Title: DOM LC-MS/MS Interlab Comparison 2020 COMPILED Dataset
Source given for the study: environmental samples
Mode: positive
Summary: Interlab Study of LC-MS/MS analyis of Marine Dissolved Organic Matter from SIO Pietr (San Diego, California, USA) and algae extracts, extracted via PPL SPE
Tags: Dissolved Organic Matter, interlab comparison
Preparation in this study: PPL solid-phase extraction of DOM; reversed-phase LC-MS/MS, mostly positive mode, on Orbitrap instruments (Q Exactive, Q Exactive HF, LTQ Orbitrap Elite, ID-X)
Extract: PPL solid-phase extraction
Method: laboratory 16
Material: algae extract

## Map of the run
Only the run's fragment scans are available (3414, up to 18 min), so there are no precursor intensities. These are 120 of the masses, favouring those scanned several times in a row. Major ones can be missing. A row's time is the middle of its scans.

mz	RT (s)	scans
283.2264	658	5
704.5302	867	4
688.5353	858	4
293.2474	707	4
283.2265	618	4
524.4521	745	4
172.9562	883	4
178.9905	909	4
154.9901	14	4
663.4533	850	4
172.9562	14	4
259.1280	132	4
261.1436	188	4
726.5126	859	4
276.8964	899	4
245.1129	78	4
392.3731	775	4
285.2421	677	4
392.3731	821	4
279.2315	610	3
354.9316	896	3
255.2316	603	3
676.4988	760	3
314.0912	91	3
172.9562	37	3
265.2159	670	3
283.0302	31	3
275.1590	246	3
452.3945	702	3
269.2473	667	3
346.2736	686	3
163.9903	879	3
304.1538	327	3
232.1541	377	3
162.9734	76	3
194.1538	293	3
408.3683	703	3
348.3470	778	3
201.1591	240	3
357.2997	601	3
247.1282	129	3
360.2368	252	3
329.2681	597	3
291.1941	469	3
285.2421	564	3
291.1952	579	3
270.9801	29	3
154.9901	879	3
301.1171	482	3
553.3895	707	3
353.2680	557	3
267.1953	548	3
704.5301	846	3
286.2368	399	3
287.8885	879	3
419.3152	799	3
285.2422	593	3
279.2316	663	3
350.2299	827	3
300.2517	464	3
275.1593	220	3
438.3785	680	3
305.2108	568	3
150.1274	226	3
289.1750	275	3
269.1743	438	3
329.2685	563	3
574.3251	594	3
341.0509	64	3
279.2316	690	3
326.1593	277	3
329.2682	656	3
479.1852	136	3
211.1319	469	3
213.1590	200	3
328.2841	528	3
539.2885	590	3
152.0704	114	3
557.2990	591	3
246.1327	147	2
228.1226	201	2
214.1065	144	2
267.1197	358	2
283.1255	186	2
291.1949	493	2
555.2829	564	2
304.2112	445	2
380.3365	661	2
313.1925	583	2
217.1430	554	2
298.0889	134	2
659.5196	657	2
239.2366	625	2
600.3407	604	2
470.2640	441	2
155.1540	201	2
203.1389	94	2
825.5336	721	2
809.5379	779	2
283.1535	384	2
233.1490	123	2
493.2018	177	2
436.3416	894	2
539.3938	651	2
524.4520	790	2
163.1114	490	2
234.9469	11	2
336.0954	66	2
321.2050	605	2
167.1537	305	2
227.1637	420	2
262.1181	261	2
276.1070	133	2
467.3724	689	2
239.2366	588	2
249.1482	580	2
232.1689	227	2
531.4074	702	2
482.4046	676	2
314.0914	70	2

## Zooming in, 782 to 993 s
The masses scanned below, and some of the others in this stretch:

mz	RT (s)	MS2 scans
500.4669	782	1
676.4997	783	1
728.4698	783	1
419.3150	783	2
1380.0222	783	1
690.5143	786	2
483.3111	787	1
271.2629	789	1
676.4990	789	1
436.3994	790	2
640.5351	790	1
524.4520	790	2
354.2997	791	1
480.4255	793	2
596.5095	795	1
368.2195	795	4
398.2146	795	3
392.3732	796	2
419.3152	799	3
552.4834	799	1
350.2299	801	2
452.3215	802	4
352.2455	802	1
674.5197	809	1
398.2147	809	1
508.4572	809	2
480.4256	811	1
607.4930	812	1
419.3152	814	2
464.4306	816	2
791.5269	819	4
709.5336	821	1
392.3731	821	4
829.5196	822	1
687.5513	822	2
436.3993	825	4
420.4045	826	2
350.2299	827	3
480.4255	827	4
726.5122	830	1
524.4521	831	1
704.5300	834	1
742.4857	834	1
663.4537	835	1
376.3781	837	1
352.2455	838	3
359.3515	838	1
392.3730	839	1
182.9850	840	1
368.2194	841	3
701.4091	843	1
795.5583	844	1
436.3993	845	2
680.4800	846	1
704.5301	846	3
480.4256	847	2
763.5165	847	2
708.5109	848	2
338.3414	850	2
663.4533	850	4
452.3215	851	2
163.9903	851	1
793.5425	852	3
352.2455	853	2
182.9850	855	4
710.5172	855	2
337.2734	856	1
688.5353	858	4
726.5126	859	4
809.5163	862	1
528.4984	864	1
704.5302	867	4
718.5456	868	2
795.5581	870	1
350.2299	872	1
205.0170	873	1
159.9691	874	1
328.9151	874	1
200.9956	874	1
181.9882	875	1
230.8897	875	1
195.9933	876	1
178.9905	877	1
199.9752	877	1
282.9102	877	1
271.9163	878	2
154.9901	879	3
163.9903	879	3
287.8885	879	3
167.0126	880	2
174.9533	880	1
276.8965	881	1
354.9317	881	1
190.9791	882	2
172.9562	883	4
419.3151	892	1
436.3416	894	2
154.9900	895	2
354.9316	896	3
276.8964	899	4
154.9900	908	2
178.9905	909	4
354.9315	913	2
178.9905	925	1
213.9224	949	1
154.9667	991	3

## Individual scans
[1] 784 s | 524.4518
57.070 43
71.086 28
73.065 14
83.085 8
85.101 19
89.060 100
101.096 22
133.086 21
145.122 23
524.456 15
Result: Likely CCCCCCCCCCCCOCCOCCOCCOCCOCCOCCOCCCC or a close isomer (C28H58O7, [M+NH4]+). (p = 0.70).
Assigned peaks:
524.456 precursor
145.122 C8H17O2+
101.096 C6H13O+
85.101 C6H13+
83.085 C6H11+
73.065 C4H9O+
71.086 C5H11+
57.070 C4H9+

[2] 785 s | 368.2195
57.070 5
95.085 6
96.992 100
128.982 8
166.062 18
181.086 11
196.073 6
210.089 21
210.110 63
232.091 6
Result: Fragments with one fitting formula: 95.085 C7H11+, 57.070 C4H9+.

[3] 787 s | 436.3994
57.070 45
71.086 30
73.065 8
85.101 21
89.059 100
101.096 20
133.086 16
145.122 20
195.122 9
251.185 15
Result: [M+NH4]+ of C24H50O5; a weak lead is 1-[2-[2-[2-(2-butoxyethoxy)ethoxy]ethoxy]ethoxy]dodecane, CCCCCCCCCCCCOCCOCCOCCOCCOCCCC or something close to it. (p = 0.66). Likely class: Organooxygen compounds.
Assigned peaks:
251.185 C12H27O5+
195.122 C8H19O5+
145.122 C8H17O2+
101.096 C6H13O+
85.101 C6H13+
73.065 C4H9O+
71.086 C5H11+
57.070 C4H9+

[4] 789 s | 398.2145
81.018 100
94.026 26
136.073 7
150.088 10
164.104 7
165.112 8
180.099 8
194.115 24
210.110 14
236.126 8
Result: Best ion formula, uncertain: C18H33NNaO7+. This ion alone may not settle the call. (p = 0.54).
Assigned peaks:
236.126 C11H19NNaO3+
210.110 C9H17NNaO3+
194.115 C9H17NNaO2+
180.099 C8H15NNaO2+
165.112 C7H17O4+
164.104 C8H15NNaO+
150.088 C7H13NNaO+
136.073 C6H11NNaO+
94.026 C3H5NNaO+

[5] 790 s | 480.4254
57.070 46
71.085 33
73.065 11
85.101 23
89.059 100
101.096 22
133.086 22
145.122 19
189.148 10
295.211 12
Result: [M+NH4]+ of C26H54O6; a weak lead is CCCCCCCCCCCCOCCOCCOCCOCCOCCOCCCC or something close to it. (p = 0.69).
Assigned peaks:
295.211 C14H31O6+
189.148 C10H21O3+
145.122 C8H17O2+
101.096 C6H13O+
85.101 C6H13+
73.065 C4H9O+
71.085 C5H11+
57.070 C4H9+

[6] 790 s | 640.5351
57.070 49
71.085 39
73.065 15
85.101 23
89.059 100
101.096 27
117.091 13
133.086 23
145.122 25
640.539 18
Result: [M+NH4]+ of C34H70O9; a weak lead is CCCCCCCCCCCCCCCCCCOCCOCCOCCOCCOCCOCCOCCOCCO or something close to it. (p = 0.52).
Candidates for C34H70O9 [M+NH4]+, with the chance of each:
CCCCCCCCCCCCCCCCCCOCCOCCOCCOCCOCCOCCOCCOCCO 0.42
other 0.58
Assigned peaks:
640.539 precursor
145.122 C8H17O2+
117.091 C6H13O2+
101.096 C6H13O+
85.101 C6H13+
73.065 C4H9O+
71.085 C5H11+
57.070 C4H9+

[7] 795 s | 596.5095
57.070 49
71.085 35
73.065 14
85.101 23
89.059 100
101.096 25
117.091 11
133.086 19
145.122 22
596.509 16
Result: C32H70NO8+; most likely C32H66O8 as [M+NH4]+. No structure assigned. (p = 0.83).
Candidates for C32H66O8 [M+NH4]+, with the chance of each:
CCCCCCCCCCCCCCCCCCOCCOCCOCCOCCOCCOCCOCCO 0.49
other 0.51
Assigned peaks:
596.509 precursor
145.122 C8H17O2+
117.091 C6H13O2+
101.096 C6H13O+
85.101 C6H13+
73.065 C4H9O+
71.085 C5H11+
57.070 C4H9+

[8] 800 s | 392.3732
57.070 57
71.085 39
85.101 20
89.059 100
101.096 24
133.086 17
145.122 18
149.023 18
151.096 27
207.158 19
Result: [M+NH4]+ of C22H46O4; a weak lead is 1-[2-[2-(2-butoxyethoxy)ethoxy]ethoxy]dodecane, CCCCCCCCCCCCOCCOCCOCCOCCCC or something close to it. (p = 0.67). Likely class: Organooxygen compounds.
Assigned peaks:
207.158 C10H23O4+
151.096 C6H15O4+
145.122 C8H17O2+
101.096 C6H13O+
85.101 C6H13+
71.085 C5H11+
57.070 C4H9+

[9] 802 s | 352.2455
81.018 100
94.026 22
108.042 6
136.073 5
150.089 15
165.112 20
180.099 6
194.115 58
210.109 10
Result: C18H35NNaO4+; most likely C18H35NO4 as [M+Na]+. No structure assigned. (p = 0.78).
Candidates for C18H35NO4 [M+Na]+, with the chance of each:
CCCCCCCCC1OOC(CCCCCCCC(N)=O)O1 (in silico) 0.19
other 0.81
Assigned peaks:
210.109 C9H17NNaO3+
194.115 C9H17NNaO2+
180.099 C8H15NNaO2+
165.112 C7H17O4+
150.089 C7H13NNaO+
136.073 C6H11NNaO+
108.042 C4H7NNaO+
94.026 C3H5NNaO+

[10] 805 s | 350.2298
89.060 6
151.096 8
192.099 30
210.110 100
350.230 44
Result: C18H33NNaO4+; most likely C18H33NO4 as [M+Na]+. No structure assigned. (p = 0.77).
Assigned peaks:
350.230 precursor
210.110 C9H17NNaO3+
192.099 C9H15NNaO2+
151.096 C6H15O4+

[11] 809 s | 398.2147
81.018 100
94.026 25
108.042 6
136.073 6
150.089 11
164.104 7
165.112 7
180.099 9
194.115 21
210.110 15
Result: Best ion formula, uncertain: C18H33NNaO7+. This ion alone may not settle the call. (p = 0.86).
Assigned peaks:
210.110 C9H17NNaO3+
194.115 C9H17NNaO2+
180.099 C8H15NNaO2+
165.112 C7H17O4+
164.104 C8H15NNaO+
150.089 C7H13NNaO+
136.073 C6H11NNaO+
108.042 C4H7NNaO+
94.026 C3H5NNaO+

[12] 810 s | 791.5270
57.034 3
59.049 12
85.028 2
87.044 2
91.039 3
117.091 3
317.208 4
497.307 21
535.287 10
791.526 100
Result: Fragments with one fitting formula: 117.091 C6H13O2+, 91.039 C3H7O3+, 87.044 C4H7O2+, 85.028 C4H5O2+, 59.049 C3H7O+, 57.034 C3H5O+.

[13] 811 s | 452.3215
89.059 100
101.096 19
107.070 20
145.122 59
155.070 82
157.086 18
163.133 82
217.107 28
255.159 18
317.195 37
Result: [M+NH4]+ of C22H42O8, probably Bis[2-(2-butoxyethoxy)ethyl] hexandioate, CCCCOCCOCCOC(=O)CCCCC(=O)OCCOCCOCCCC. (p = 0.71).
Candidates for C22H42O8 [M+NH4]+, with the chance of each:
Bis[2-(2-butoxyethoxy)ethyl] hexandioate, CCCCOCCOCCOC(=O)CCCCC(=O)OCCOCCOCCCC 0.71
other 0.29
Assigned peaks:
217.107 C10H17O5+
163.133 C8H19O3+
157.086 C8H13O3+
155.070 C8H11O3+
145.122 C8H17O2+
107.070 C4H11O3+
101.096 C6H13O+
89.059 C4H9O2+

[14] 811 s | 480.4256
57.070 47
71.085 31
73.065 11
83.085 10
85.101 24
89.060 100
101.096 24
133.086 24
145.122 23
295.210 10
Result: [M+NH4]+ of C26H54O6; a weak lead is CCCCCCCCCCCCOCCOCCOCCOCCOCCOCCCC or something close to it. (p = 0.69). Likely class: Organooxygen compounds.
Assigned peaks:
295.210 C14H31O6+
145.122 C8H17O2+
101.096 C6H13O+
85.101 C6H13+
83.085 C6H11+
73.065 C4H9O+
71.085 C5H11+
57.070 C4H9+

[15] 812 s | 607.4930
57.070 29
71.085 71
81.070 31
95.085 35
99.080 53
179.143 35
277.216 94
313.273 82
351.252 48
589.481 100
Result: Best ion formula, uncertain: C37H67O6+.
Assigned peaks:
589.481 C37H65O5+ (H2O lost)
351.252 C21H35O4+
313.273 C19H37O3+
277.216 C18H29O2+
179.143 C12H19O+
99.080 C6H11O+
95.085 C7H11+
81.070 C6H9+
71.085 C5H11+
57.070 C4H9+

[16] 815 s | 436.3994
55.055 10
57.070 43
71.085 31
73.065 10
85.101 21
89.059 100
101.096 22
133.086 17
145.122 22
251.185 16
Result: [M+NH4]+ of C24H50O5; a weak lead is 1-[2-[2-[2-(2-butoxyethoxy)ethoxy]ethoxy]ethoxy]dodecane, CCCCCCCCCCCCOCCOCCOCCOCCOCCCC or something close to it. (p = 0.66).
Assigned peaks:
251.185 C12H27O5+
145.122 C8H17O2+
101.096 C6H13O+
85.101 C6H13+
73.065 C4H9O+
71.085 C5H11+
57.070 C4H9+
55.055 C4H7+

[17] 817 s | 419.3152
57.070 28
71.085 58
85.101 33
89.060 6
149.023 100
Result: C26H43O4+; most likely C26H42O4 as [M+H]+. No structure assigned. (p = 0.99). Likely class: Benzene and substituted derivatives.
Assigned peaks:
149.023 C8H5O3+
85.101 C6H13+
71.085 C5H11+
57.070 C4H9+

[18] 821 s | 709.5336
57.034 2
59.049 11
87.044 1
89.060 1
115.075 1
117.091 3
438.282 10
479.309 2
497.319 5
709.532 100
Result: C38H74N2NaO8+; most likely C38H74N2O8 as [M+Na]+. No structure assigned. This ion alone may not settle the call. (p = 0.77).
Assigned peaks:
709.532 precursor
497.319 C24H46N2NaO7+
479.309 C24H44N2NaO6+
438.282 C22H41NNaO6+
117.091 C6H13O2+
115.075 C6H11O2+
87.044 C4H7O2+
59.049 C3H7O+
57.034 C3H5O+

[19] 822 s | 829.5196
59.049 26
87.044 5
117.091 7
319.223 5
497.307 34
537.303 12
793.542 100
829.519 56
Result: Precursor loses HCl to 793.542. Fragments with one fitting formula: 117.091 C6H13O2+, 59.049 C3H7O+.

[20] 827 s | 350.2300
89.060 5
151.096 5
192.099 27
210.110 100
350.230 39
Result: C18H33NNaO4+; most likely C18H33NO4 as [M+Na]+. No structure assigned. (p = 0.77).
Assigned peaks:
350.230 precursor
210.110 C9H17NNaO3+
192.099 C9H15NNaO2+
151.096 C6H15O4+

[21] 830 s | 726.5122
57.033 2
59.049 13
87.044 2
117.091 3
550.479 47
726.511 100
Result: C38H73NNaO10+; most likely C38H73NO10 as [M+Na]+. No structure assigned. (p = 0.78). Likely class: Sphingolipids. A better scan would help confirm this.
Candidates for C38H73NO10 [M+Na]+, with the chance of each:
Alpha-Galactouronosylceramide II, CCCCCCCCCCCCCCCC(O)C(COC1OC(C(=O)O)C(O)C(O)C1O)NC(=O)C(O)CCCCCCCCCCCC 0.28
CCCCCCCCCCCCCCC(O)C(O)C(COC1OC(C(=O)O)C(O)C(O)C1O)NC(=O)CCCCCCCCCCCCC (in silico) 0.05
other 0.67
Assigned peaks:
726.511 precursor
550.479 C32H65NNaO4+
117.091 C6H13O2+
87.044 C4H7O2+
59.049 C3H7O+
57.033 C3H5O+

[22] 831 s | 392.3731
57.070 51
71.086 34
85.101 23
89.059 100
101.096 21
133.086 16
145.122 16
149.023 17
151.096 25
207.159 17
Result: [M+NH4]+ of C22H46O4; a weak lead is 1-[2-[2-(2-butoxyethoxy)ethoxy]ethoxy]dodecane, CCCCCCCCCCCCOCCOCCOCCOCCCC or something close to it. (p = 0.67).
Assigned peaks:
207.159 C10H23O4+
151.096 C6H15O4+
145.122 C8H17O2+
101.096 C6H13O+
85.101 C6H13+
71.086 C5H11+
57.070 C4H9+

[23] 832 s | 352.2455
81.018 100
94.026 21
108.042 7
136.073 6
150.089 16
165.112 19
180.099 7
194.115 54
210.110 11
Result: C18H35NNaO4+; most likely C18H35NO4 as [M+Na]+. No structure assigned. (p = 0.78).
Candidates for C18H35NO4 [M+Na]+, with the chance of each:
CCCCCCCCC1OOC(CCCCCCCC(N)=O)O1 (in silico) 0.19
other 0.81
Assigned peaks:
210.110 C9H17NNaO3+
194.115 C9H17NNaO2+
180.099 C8H15NNaO2+
165.112 C7H17O4+
150.089 C7H13NNaO+
136.073 C6H11NNaO+
108.042 C4H7NNaO+
94.026 C3H5NNaO+

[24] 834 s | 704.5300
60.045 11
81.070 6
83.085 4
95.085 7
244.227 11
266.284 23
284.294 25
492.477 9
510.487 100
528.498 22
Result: Elutes with scan 21, and together they fit one molecule, C38H73NO10, as [M+Na]+ there and [M+H]+ here. [M+H]+ of C38H73NO10; a weak lead is Alpha-Galactouronosylceramide II, CCCCCCCCCCCCCCCC(O)C(COC1OC(C(=O)O)C(O)C(O)C1O)NC(=O)C(O)CCCCCCCCCCCC or something close to it. (p = 0.70).
Assigned peaks:
528.498 C32H66NO4+
510.487 C32H64NO3+
492.477 C32H62NO2+
284.294 C18H38NO+
266.284 C18H36N+
244.227 C14H30NO2+
95.085 C7H11+
83.085 C6H11+
81.070 C6H9+
60.045 C2H6NO+

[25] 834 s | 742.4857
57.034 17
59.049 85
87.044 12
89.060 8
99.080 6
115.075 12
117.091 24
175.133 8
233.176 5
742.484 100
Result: Appears at about the same time as scan 24, and together they fit one molecule, C38H73NO10, as [M+H]+ there and [M+K]+ here. [M+K]+ of C38H73NO10; a weak lead is Alpha-Galactouronosylceramide II, CCCCCCCCCCCCCCCC(O)C(COC1OC(C(=O)O)C(O)C(O)C1O)NC(=O)C(O)CCCCCCCCCCCC or something close to it. (p = 0.55). Likely class: Sphingolipids. This ion alone may not settle the call.
Assigned peaks:
742.484 precursor
175.133 C9H19O3+
117.091 C6H13O2+
115.075 C6H11O2+
99.080 C6H11O+
87.044 C4H7O2+
59.049 C3H7O+
57.034 C3H5O+

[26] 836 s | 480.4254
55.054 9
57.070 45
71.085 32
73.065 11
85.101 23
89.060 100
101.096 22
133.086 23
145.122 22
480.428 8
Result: [M+NH4]+ of C26H54O6; a weak lead is CCCCCCCCCCCCOCCOCCOCCOCCOCCOCCCC or something close to it. (p = 0.69).
Assigned peaks:
480.428 precursor
145.122 C8H17O2+
101.096 C6H13O+
85.101 C6H13+
73.065 C4H9O+
71.085 C5H11+
57.070 C4H9+
55.054 C4H7+

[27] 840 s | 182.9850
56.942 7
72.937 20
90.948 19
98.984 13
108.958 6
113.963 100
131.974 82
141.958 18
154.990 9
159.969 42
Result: Reads as inorganic or metal-containing ion. (p = 0.80)

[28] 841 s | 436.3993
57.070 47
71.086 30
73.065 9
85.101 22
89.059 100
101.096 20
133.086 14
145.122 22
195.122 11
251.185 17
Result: [M+NH4]+ of C24H50O5; a weak lead is 1-[2-[2-[2-(2-butoxyethoxy)ethoxy]ethoxy]ethoxy]dodecane, CCCCCCCCCCCCOCCOCCOCCOCCOCCCC or something close to it. (p = 0.66).
Assigned peaks:
251.185 C12H27O5+
195.122 C8H19O5+
145.122 C8H17O2+
101.096 C6H13O+
85.101 C6H13+
73.065 C4H9O+
71.086 C5H11+
57.070 C4H9+

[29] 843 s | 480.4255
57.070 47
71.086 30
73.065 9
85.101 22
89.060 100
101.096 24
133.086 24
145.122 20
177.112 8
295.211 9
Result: [M+NH4]+ of C26H54O6; a weak lead is CCCCCCCCCCCCOCCOCCOCCOCCOCCOCCCC or something close to it. (p = 0.69).
Assigned peaks:
295.211 C14H31O6+
145.122 C8H17O2+
101.096 C6H13O+
85.101 C6H13+
73.065 C4H9O+
71.086 C5H11+
57.070 C4H9+

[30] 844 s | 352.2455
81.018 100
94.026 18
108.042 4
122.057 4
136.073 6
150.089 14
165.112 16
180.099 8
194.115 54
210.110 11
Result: C18H35NNaO4+; most likely C18H35NO4 as [M+Na]+. No structure assigned. (p = 0.78).
Candidates for C18H35NO4 [M+Na]+, with the chance of each:
CCCCCCCCC1OOC(CCCCCCCC(N)=O)O1 (in silico) 0.19
other 0.81
Assigned peaks:
210.110 C9H17NNaO3+
194.115 C9H17NNaO2+
180.099 C8H15NNaO2+
165.112 C7H17O4+
150.089 C7H13NNaO+
136.073 C6H11NNaO+
122.057 C5H9NNaO+
108.042 C4H7NNaO+
94.026 C3H5NNaO+

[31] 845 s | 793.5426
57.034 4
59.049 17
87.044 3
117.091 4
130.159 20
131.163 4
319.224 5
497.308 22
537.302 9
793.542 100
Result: Fragments with one fitting formula: 130.159 C8H20N+, 117.091 C6H13O2+, 87.044 C4H7O2+, 59.049 C3H7O+, 57.034 C3H5O+.

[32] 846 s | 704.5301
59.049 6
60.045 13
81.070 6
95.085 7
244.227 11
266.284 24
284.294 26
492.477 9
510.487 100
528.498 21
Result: [M+H]+ of C38H73NO10; a weak lead is Alpha-Galactouronosylceramide II, CCCCCCCCCCCCCCCC(O)C(COC1OC(C(=O)O)C(O)C(O)C1O)NC(=O)C(O)CCCCCCCCCCCC or something close to it. (p = 0.70).
Assigned peaks:
528.498 C32H66NO4+
510.487 C32H64NO3+
492.477 C32H62NO2+
284.294 C18H38NO+
266.284 C18H36N+
244.227 C14H30NO2+
95.085 C7H11+
81.070 C6H9+
60.045 C2H6NO+
59.049 C3H7O+

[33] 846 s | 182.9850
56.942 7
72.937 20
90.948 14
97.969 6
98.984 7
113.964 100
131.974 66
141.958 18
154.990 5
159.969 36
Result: Reads as inorganic or metal-containing ion. (p = 0.80)

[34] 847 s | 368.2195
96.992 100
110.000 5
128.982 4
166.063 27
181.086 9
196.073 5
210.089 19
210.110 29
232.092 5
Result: Tentative formulas, best first: C16H35NO6P+ 0.15.

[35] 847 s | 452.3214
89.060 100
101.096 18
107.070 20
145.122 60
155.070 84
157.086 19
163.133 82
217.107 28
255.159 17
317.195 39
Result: [M+NH4]+ of C22H42O8, probably Bis[2-(2-butoxyethoxy)ethyl] hexandioate, CCCCOCCOCCOC(=O)CCCCC(=O)OCCOCCOCCCC. (p = 0.71).
Candidates for C22H42O8 [M+NH4]+, with the chance of each:
Bis[2-(2-butoxyethoxy)ethyl] hexandioate, CCCCOCCOCCOC(=O)CCCCC(=O)OCCOCCOCCCC 0.71
other 0.29
Assigned peaks:
217.107 C10H17O5+
163.133 C8H19O3+
157.086 C8H13O3+
155.070 C8H11O3+
145.122 C8H17O2+
107.070 C4H11O3+
101.096 C6H13O+
89.060 C4H9O2+

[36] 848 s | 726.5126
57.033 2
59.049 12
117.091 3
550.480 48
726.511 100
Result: C38H73NNaO10+; most likely C38H73NO10 as [M+Na]+. No structure assigned. A better scan would help confirm this. (p = 0.75).
Candidates for C38H73NO10 [M+Na]+, with the chance of each:
Alpha-Galactouronosylceramide II, CCCCCCCCCCCCCCCC(O)C(COC1OC(C(=O)O)C(O)C(O)C1O)NC(=O)C(O)CCCCCCCCCCCC 0.28
CCCCCCCCCCCCCCC(O)C(O)C(COC1OC(C(=O)O)C(O)C(O)C1O)NC(=O)CCCCCCCCCCCCC (in silico) 0.05
other 0.67
Assigned peaks:
726.511 precursor
550.480 C32H65NNaO4+
117.091 C6H13O2+
59.049 C3H7O+
57.033 C3H5O+

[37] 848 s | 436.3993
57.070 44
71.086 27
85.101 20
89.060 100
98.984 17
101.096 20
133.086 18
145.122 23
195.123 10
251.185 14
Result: [M+NH4]+ of C24H50O5; a weak lead is 1-[2-[2-[2-(2-butoxyethoxy)ethoxy]ethoxy]ethoxy]dodecane, CCCCCCCCCCCCOCCOCCOCCOCCOCCCC or something close to it. (p = 0.66).
Assigned peaks:
251.185 C12H27O5+
195.123 C8H19O5+
145.122 C8H17O2+
101.096 C6H13O+
85.101 C6H13+
71.086 C5H11+
57.070 C4H9+

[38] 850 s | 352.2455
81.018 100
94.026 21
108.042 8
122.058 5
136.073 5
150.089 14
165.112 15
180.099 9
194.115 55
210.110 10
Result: C18H35NNaO4+; most likely C18H35NO4 as [M+Na]+. No structure assigned. (p = 0.78).
Candidates for C18H35NO4 [M+Na]+, with the chance of each:
CCCCCCCCC1OOC(CCCCCCCC(N)=O)O1 (in silico) 0.19
other 0.81
Assigned peaks:
210.110 C9H17NNaO3+
194.115 C9H17NNaO2+
180.099 C8H15NNaO2+
165.112 C7H17O4+
150.089 C7H13NNaO+
136.073 C6H11NNaO+
122.058 C5H9NNaO+
108.042 C4H7NNaO+
94.026 C3H5NNaO+

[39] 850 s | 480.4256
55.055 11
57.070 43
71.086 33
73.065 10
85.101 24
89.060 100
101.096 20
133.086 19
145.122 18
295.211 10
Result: [M+NH4]+ of C26H54O6; a weak lead is CCCCCCCCCCCCOCCOCCOCCOCCOCCOCCCC or something close to it. (p = 0.69). Likely class: Organooxygen compounds.
Assigned peaks:
295.211 C14H31O6+
145.122 C8H17O2+
101.096 C6H13O+
85.101 C6H13+
73.065 C4H9O+
71.086 C5H11+
57.070 C4H9+
55.055 C4H7+

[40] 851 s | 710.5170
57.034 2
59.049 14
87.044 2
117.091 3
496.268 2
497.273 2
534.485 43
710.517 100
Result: [M+Na]+ of C38H73NO9; a weak lead is alpha-glucuronyl ceramide, CCCCCCCCCCCCCCCC(O)C(COC1OC(C(=O)O)C(O)C(O)C1O)NC(=O)CCCCCCCCCCCCC or something close to it. (p = 0.69). Likely class: Sphingolipids. This ion alone may not settle the call.
Assigned peaks:
710.517 precursor
534.485 C32H65NNaO3+
497.273 C24H42NaO9+
117.091 C6H13O2+
87.044 C4H7O2+
59.049 C3H7O+
57.034 C3H5O+

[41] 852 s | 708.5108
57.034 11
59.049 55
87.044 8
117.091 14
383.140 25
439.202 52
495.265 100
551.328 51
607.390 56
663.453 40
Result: Precursor loses C2H7N to 663.453. Fragments with one fitting formula: 117.091 C6H13O2+, 87.044 C4H7O2+, 59.049 C3H7O+, 57.034 C3H5O+.

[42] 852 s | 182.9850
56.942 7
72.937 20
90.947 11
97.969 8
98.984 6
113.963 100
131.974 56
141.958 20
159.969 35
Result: Reads as inorganic or metal-containing ion. (p = 0.80)

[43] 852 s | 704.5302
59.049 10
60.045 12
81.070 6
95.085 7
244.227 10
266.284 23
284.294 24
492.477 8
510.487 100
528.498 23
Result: [M+H]+ of C38H73NO10; a weak lead is Alpha-Galactouronosylceramide II, CCCCCCCCCCCCCCCC(O)C(COC1OC(C(=O)O)C(O)C(O)C1O)NC(=O)C(O)CCCCCCCCCCCC or something close to it. (p = 0.70). Likely class: Sphingolipids.
Assigned peaks:
528.498 C32H66NO4+
510.487 C32H64NO3+
492.477 C32H62NO2+
284.294 C18H38NO+
266.284 C18H36N+
244.227 C14H30NO2+
95.085 C7H11+
81.070 C6H9+
60.045 C2H6NO+
59.049 C3H7O+

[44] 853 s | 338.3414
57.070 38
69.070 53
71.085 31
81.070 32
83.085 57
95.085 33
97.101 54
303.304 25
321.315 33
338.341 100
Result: C22H44NO+; most likely C22H43NO as [M+H]+. No structure assigned. (p = 0.95).
Assigned peaks:
338.341 precursor
321.315 C22H41O+ (NH3 lost)
303.304 C22H39+ (H2O + NH3 lost)
97.101 C7H13+
95.085 C7H11+
83.085 C6H11+
81.070 C6H9+
71.085 C5H11+
69.070 C5H9+
57.070 C4H9+

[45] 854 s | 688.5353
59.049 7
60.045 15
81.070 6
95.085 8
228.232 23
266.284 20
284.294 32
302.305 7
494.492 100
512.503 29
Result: Appears at about the same time as scan 40, and the two masses fit one molecule, C38H73NO9, as [M+Na]+ there and [M+H]+ here. Likely alpha-glucuronyl ceramide, CCCCCCCCCCCCCCCC(O)C(COC1OC(C(=O)O)C(O)C(O)C1O)NC(=O)CCCCCCCCCCCCC or a close isomer (C38H73NO9, [M+H]+). (p = 0.75).
Assigned peaks:
512.503 C32H66NO3+
494.492 C32H64NO2+
302.305 C18H40NO2+
284.294 C18H38NO+
266.284 C18H36N+
228.232 C14H30NO+
95.085 C7H11+
81.070 C6H9+
60.045 C2H6NO+
59.049 C3H7O+

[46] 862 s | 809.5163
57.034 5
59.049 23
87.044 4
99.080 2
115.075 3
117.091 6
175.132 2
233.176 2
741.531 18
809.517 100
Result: Fragments with one fitting formula: 117.091 C6H13O2+, 115.075 C6H11O2+, 99.080 C6H11O+, 87.044 C4H7O2+, 59.049 C3H7O+, 57.034 C3H5O+.

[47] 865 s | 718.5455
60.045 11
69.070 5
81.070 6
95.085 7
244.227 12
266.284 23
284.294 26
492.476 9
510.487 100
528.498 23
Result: C39H76NO10+; most likely C39H75NO10 as [M+H]+. No structure assigned. (p = 0.93).
Candidates for C39H75NO10 [M+H]+, with the chance of each:
CCCCCCCCCCCCCCCC(O)C(COC1OC(C(=O)OC)C(O)C(O)C1O)NC(=O)C(O)CCCCCCCCCCCC 0.16
other 0.84
Assigned peaks:
528.498 C32H66NO4+
510.487 C32H64NO3+
492.476 C32H62NO2+
284.294 C18H38NO+
266.284 C18H36N+
244.227 C14H30NO2+
95.085 C7H11+
81.070 C6H9+
69.070 C5H9+
60.045 C2H6NO+

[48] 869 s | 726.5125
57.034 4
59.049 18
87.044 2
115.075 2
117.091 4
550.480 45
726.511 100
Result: [M+Na]+ of C38H73NO10; a weak lead is Alpha-Galactouronosylceramide II, CCCCCCCCCCCCCCCC(O)C(COC1OC(C(=O)O)C(O)C(O)C1O)NC(=O)C(O)CCCCCCCCCCCC or something close to it. This ion alone may not settle the call. (p = 0.63).
Assigned peaks:
726.511 precursor
550.480 C32H65NNaO4+
117.091 C6H13O2+
115.075 C6H11O2+
87.044 C4H7O2+
59.049 C3H7O+
57.034 C3H5O+

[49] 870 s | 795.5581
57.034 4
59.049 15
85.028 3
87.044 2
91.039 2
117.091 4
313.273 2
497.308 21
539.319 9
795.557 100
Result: C43H80NaO11+; most likely C43H80O11 as [M+Na]+. No structure assigned. (p = 0.89).
Assigned peaks:
795.557 precursor
539.319 C27H48NaO9+
497.308 C25H46NaO8+
313.273 C19H37O3+
117.091 C6H13O2+
91.039 C3H7O3+
87.044 C4H7O2+
85.028 C4H5O2+
59.049 C3H7O+
57.034 C3H5O+

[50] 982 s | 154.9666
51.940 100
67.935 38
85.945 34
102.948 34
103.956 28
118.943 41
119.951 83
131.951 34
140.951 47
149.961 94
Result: Reads as inorganic or metal-containing ion. (p = 0.80)

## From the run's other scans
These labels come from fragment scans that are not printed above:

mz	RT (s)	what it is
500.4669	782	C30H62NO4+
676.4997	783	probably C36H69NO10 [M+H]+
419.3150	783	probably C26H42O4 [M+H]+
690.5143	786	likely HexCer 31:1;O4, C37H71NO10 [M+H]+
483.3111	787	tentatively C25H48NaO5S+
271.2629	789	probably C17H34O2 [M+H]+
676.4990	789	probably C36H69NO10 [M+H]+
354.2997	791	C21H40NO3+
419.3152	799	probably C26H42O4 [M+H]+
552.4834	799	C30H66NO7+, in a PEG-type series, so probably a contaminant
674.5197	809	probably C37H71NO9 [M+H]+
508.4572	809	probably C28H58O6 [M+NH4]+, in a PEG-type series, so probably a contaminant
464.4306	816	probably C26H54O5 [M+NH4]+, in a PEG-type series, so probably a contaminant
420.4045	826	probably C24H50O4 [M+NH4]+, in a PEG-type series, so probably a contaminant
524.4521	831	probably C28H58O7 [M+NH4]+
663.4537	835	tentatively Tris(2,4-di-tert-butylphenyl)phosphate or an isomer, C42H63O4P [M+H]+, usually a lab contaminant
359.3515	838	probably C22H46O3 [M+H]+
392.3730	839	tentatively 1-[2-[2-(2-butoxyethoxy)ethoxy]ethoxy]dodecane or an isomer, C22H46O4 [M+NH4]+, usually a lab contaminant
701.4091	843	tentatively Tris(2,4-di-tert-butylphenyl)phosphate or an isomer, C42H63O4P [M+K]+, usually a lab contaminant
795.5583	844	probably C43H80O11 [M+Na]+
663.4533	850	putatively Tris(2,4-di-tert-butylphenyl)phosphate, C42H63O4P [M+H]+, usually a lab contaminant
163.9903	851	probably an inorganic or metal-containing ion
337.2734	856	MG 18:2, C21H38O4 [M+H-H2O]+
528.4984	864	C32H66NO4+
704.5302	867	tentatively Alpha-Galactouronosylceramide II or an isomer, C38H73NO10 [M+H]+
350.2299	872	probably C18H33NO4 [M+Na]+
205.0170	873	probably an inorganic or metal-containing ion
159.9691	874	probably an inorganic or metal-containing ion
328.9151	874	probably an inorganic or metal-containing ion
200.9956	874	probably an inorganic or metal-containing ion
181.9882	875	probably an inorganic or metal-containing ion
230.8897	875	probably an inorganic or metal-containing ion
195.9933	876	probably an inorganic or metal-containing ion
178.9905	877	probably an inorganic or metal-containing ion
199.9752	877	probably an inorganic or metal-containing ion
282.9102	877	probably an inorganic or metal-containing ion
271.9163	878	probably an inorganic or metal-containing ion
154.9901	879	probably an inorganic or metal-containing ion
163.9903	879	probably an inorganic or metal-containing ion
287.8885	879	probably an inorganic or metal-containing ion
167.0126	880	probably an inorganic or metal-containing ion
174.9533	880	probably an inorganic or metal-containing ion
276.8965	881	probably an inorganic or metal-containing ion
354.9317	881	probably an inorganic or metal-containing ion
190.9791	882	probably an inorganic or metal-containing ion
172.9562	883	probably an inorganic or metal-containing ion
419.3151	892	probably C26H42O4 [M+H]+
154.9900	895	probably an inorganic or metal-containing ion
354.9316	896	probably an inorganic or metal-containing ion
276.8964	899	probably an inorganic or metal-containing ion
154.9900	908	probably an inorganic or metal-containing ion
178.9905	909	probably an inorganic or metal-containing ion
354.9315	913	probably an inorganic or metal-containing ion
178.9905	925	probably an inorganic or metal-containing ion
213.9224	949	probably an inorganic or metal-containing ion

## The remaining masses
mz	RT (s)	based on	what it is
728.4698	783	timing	probably [M+K]+ of the molecule that gives 690.5143 (likely HexCer 31:1;O4)
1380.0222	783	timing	probably [2M+H]+ of the molecule that gives 690.5143 (likely HexCer 31:1;O4)
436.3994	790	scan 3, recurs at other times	tentatively 1-[2-[2-[2-(2-butoxyethoxy)ethoxy]ethoxy]ethoxy]dodecane or an isomer, C24H50O5 [M+NH4]+, usually a lab contaminant (perhaps background, or a peak's tail)
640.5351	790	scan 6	tentatively CCCCCCCCCCCCCCCCCCOCCOCCOCCOCCOCCOCCOCCOCCO or an isomer, C34H70O9 [M+NH4]+, usually a lab contaminant
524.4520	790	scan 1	likely CCCCCCCCCCCCOCCOCCOCCOCCOCCOCCOCCCC or an isomer, C28H58O7 [M+NH4]+, usually a lab contaminant
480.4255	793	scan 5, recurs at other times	tentatively CCCCCCCCCCCCOCCOCCOCCOCCOCCOCCCC or an isomer, C26H54O6 [M+NH4]+, usually a lab contaminant (perhaps background, or a peak's tail)
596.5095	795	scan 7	probably C32H66O8 [M+NH4]+, in a PEG-type series, so probably a contaminant
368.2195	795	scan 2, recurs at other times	unknown (perhaps background, or a peak's tail)
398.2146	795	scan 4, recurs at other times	tentatively C18H33NNaO7+ (perhaps background, or a peak's tail)
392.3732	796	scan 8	tentatively 1-[2-[2-(2-butoxyethoxy)ethoxy]ethoxy]dodecane or an isomer, C22H46O4 [M+NH4]+, usually a lab contaminant
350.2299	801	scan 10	probably C18H33NO4 [M+Na]+
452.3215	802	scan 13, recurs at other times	likely Bis[2-(2-butoxyethoxy)ethyl] hexandioate, C22H42O8 [M+NH4]+, usually a lab contaminant (perhaps background, or a peak's tail)
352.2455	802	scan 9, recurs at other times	probably C18H35NO4 [M+Na]+ (perhaps background, or a peak's tail)
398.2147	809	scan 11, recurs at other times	tentatively C18H33NNaO7+ (perhaps background, or a peak's tail)
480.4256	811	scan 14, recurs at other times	tentatively CCCCCCCCCCCCOCCOCCOCCOCCOCCOCCCC or an isomer, C26H54O6 [M+NH4]+, usually a lab contaminant (perhaps background, or a peak's tail)
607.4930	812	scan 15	tentatively C37H67O6+
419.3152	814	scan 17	probably C26H42O4 [M+H]+
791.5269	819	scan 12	unknown
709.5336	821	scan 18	probably C38H74N2O8 [M+Na]+
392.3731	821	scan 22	tentatively 1-[2-[2-(2-butoxyethoxy)ethoxy]ethoxy]dodecane or an isomer, C22H46O4 [M+NH4]+, usually a lab contaminant
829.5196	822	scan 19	unknown
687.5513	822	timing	probably [M+H]+ of the molecule that gives 709.5336 (C38H74N2O8)
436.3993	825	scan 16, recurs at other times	tentatively 1-[2-[2-[2-(2-butoxyethoxy)ethoxy]ethoxy]ethoxy]dodecane or an isomer, C24H50O5 [M+NH4]+, usually a lab contaminant (perhaps background, or a peak's tail)
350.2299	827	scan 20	probably C18H33NO4 [M+Na]+
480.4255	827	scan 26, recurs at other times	tentatively CCCCCCCCCCCCOCCOCCOCCOCCOCCOCCCC or an isomer, C26H54O6 [M+NH4]+, usually a lab contaminant (perhaps background, or a peak's tail)
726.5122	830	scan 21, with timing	probably [M+Na]+ of the molecule that gives 704.5300 (tentatively Alpha-Galactouronosylceramide II or an isomer)
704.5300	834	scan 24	tentatively Alpha-Galactouronosylceramide II or an isomer, C38H73NO10 [M+H]+
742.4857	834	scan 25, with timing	probably [M+K]+ of the molecule that gives 704.5300 (tentatively Alpha-Galactouronosylceramide II or an isomer)
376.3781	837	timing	probably [M+NH4]+ of the molecule that gives 359.3515 (C22H46O3)
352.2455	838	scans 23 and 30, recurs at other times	probably C18H35NO4 [M+Na]+ (perhaps background, or a peak's tail)
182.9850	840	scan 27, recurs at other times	probably an inorganic or metal-containing ion (perhaps background, or a peak's tail)
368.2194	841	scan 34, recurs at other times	unknown (perhaps background, or a peak's tail)
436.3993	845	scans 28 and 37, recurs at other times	tentatively 1-[2-[2-[2-(2-butoxyethoxy)ethoxy]ethoxy]ethoxy]dodecane or an isomer, C24H50O5 [M+NH4]+, usually a lab contaminant (perhaps background, or a peak's tail)
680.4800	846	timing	probably [M+NH4]+ of the molecule that gives 663.4533 (putatively Tris(2,4-di-tert-butylphenyl)phosphate), usually a lab contaminant
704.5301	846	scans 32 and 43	tentatively Alpha-Galactouronosylceramide II or an isomer, C38H73NO10 [M+H]+
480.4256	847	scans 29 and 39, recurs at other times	tentatively CCCCCCCCCCCCOCCOCCOCCOCCOCCOCCCC or an isomer, C26H54O6 [M+NH4]+, usually a lab contaminant (perhaps background, or a peak's tail)
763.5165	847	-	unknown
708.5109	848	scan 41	unknown
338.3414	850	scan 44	probably C22H43NO [M+H]+
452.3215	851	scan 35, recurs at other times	likely Bis[2-(2-butoxyethoxy)ethyl] hexandioate, C22H42O8 [M+NH4]+, usually a lab contaminant (perhaps background, or a peak's tail)
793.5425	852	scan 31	unknown
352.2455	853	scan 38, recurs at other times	probably C18H35NO4 [M+Na]+ (perhaps background, or a peak's tail)
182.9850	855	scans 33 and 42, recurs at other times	probably an inorganic or metal-containing ion (perhaps background, or a peak's tail)
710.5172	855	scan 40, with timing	probably [M+Na]+ of the molecule that gives 688.5353 (likely alpha-glucuronyl ceramide or an isomer)
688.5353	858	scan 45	likely alpha-glucuronyl ceramide or an isomer, C38H73NO9 [M+H]+
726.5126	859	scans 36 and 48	tentatively Alpha-Galactouronosylceramide II or an isomer, C38H73NO10 [M+Na]+
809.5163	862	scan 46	unknown
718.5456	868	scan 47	probably C39H75NO10 [M+H]+
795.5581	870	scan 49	probably C43H80O11 [M+Na]+
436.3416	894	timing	probably [M+NH4]+ of the molecule that gives 419.3151 (C26H42O4)
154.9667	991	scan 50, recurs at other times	probably an inorganic or metal-containing ion (perhaps background, or a peak's tail)

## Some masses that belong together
- At 786 s, 3 masses probably come from one molecule, likely HexCer 31:1;O4 (C37H71NO10): 690.5143 [M+H]+, 728.4698 [M+K]+ and 1380.0222 [2M+H]+.
- At 821 s, 2 masses probably come from one molecule, C38H74N2O8: 709.5336 [M+Na]+ and 687.5513 [M+H]+.
- At 834 s, 3 masses probably come from one molecule, tentatively Alpha-Galactouronosylceramide II or an isomer (C38H73NO10): 704.5300 [M+H]+, 726.5122 [M+Na]+ and 742.4857 [M+K]+.
- At 838 s, 2 masses probably come from one molecule, C22H46O3: 359.3515 [M+H]+ and 376.3781 [M+NH4]+.
- At 850 s, 2 masses probably come from one molecule, putatively Tris(2,4-di-tert-butylphenyl)phosphate (C42H63O4P), usually a lab contaminant: 663.4533 [M+H]+ and 680.4800 [M+NH4]+.
- At 858 s, 2 masses probably come from one molecule, likely alpha-glucuronyl ceramide or an isomer (C38H73NO9): 688.5353 [M+H]+ and 710.5172 [M+Na]+.
- At 892 s, 2 masses probably come from one molecule, C26H42O4: 419.3151 [M+H]+ and 436.3416 [M+NH4]+.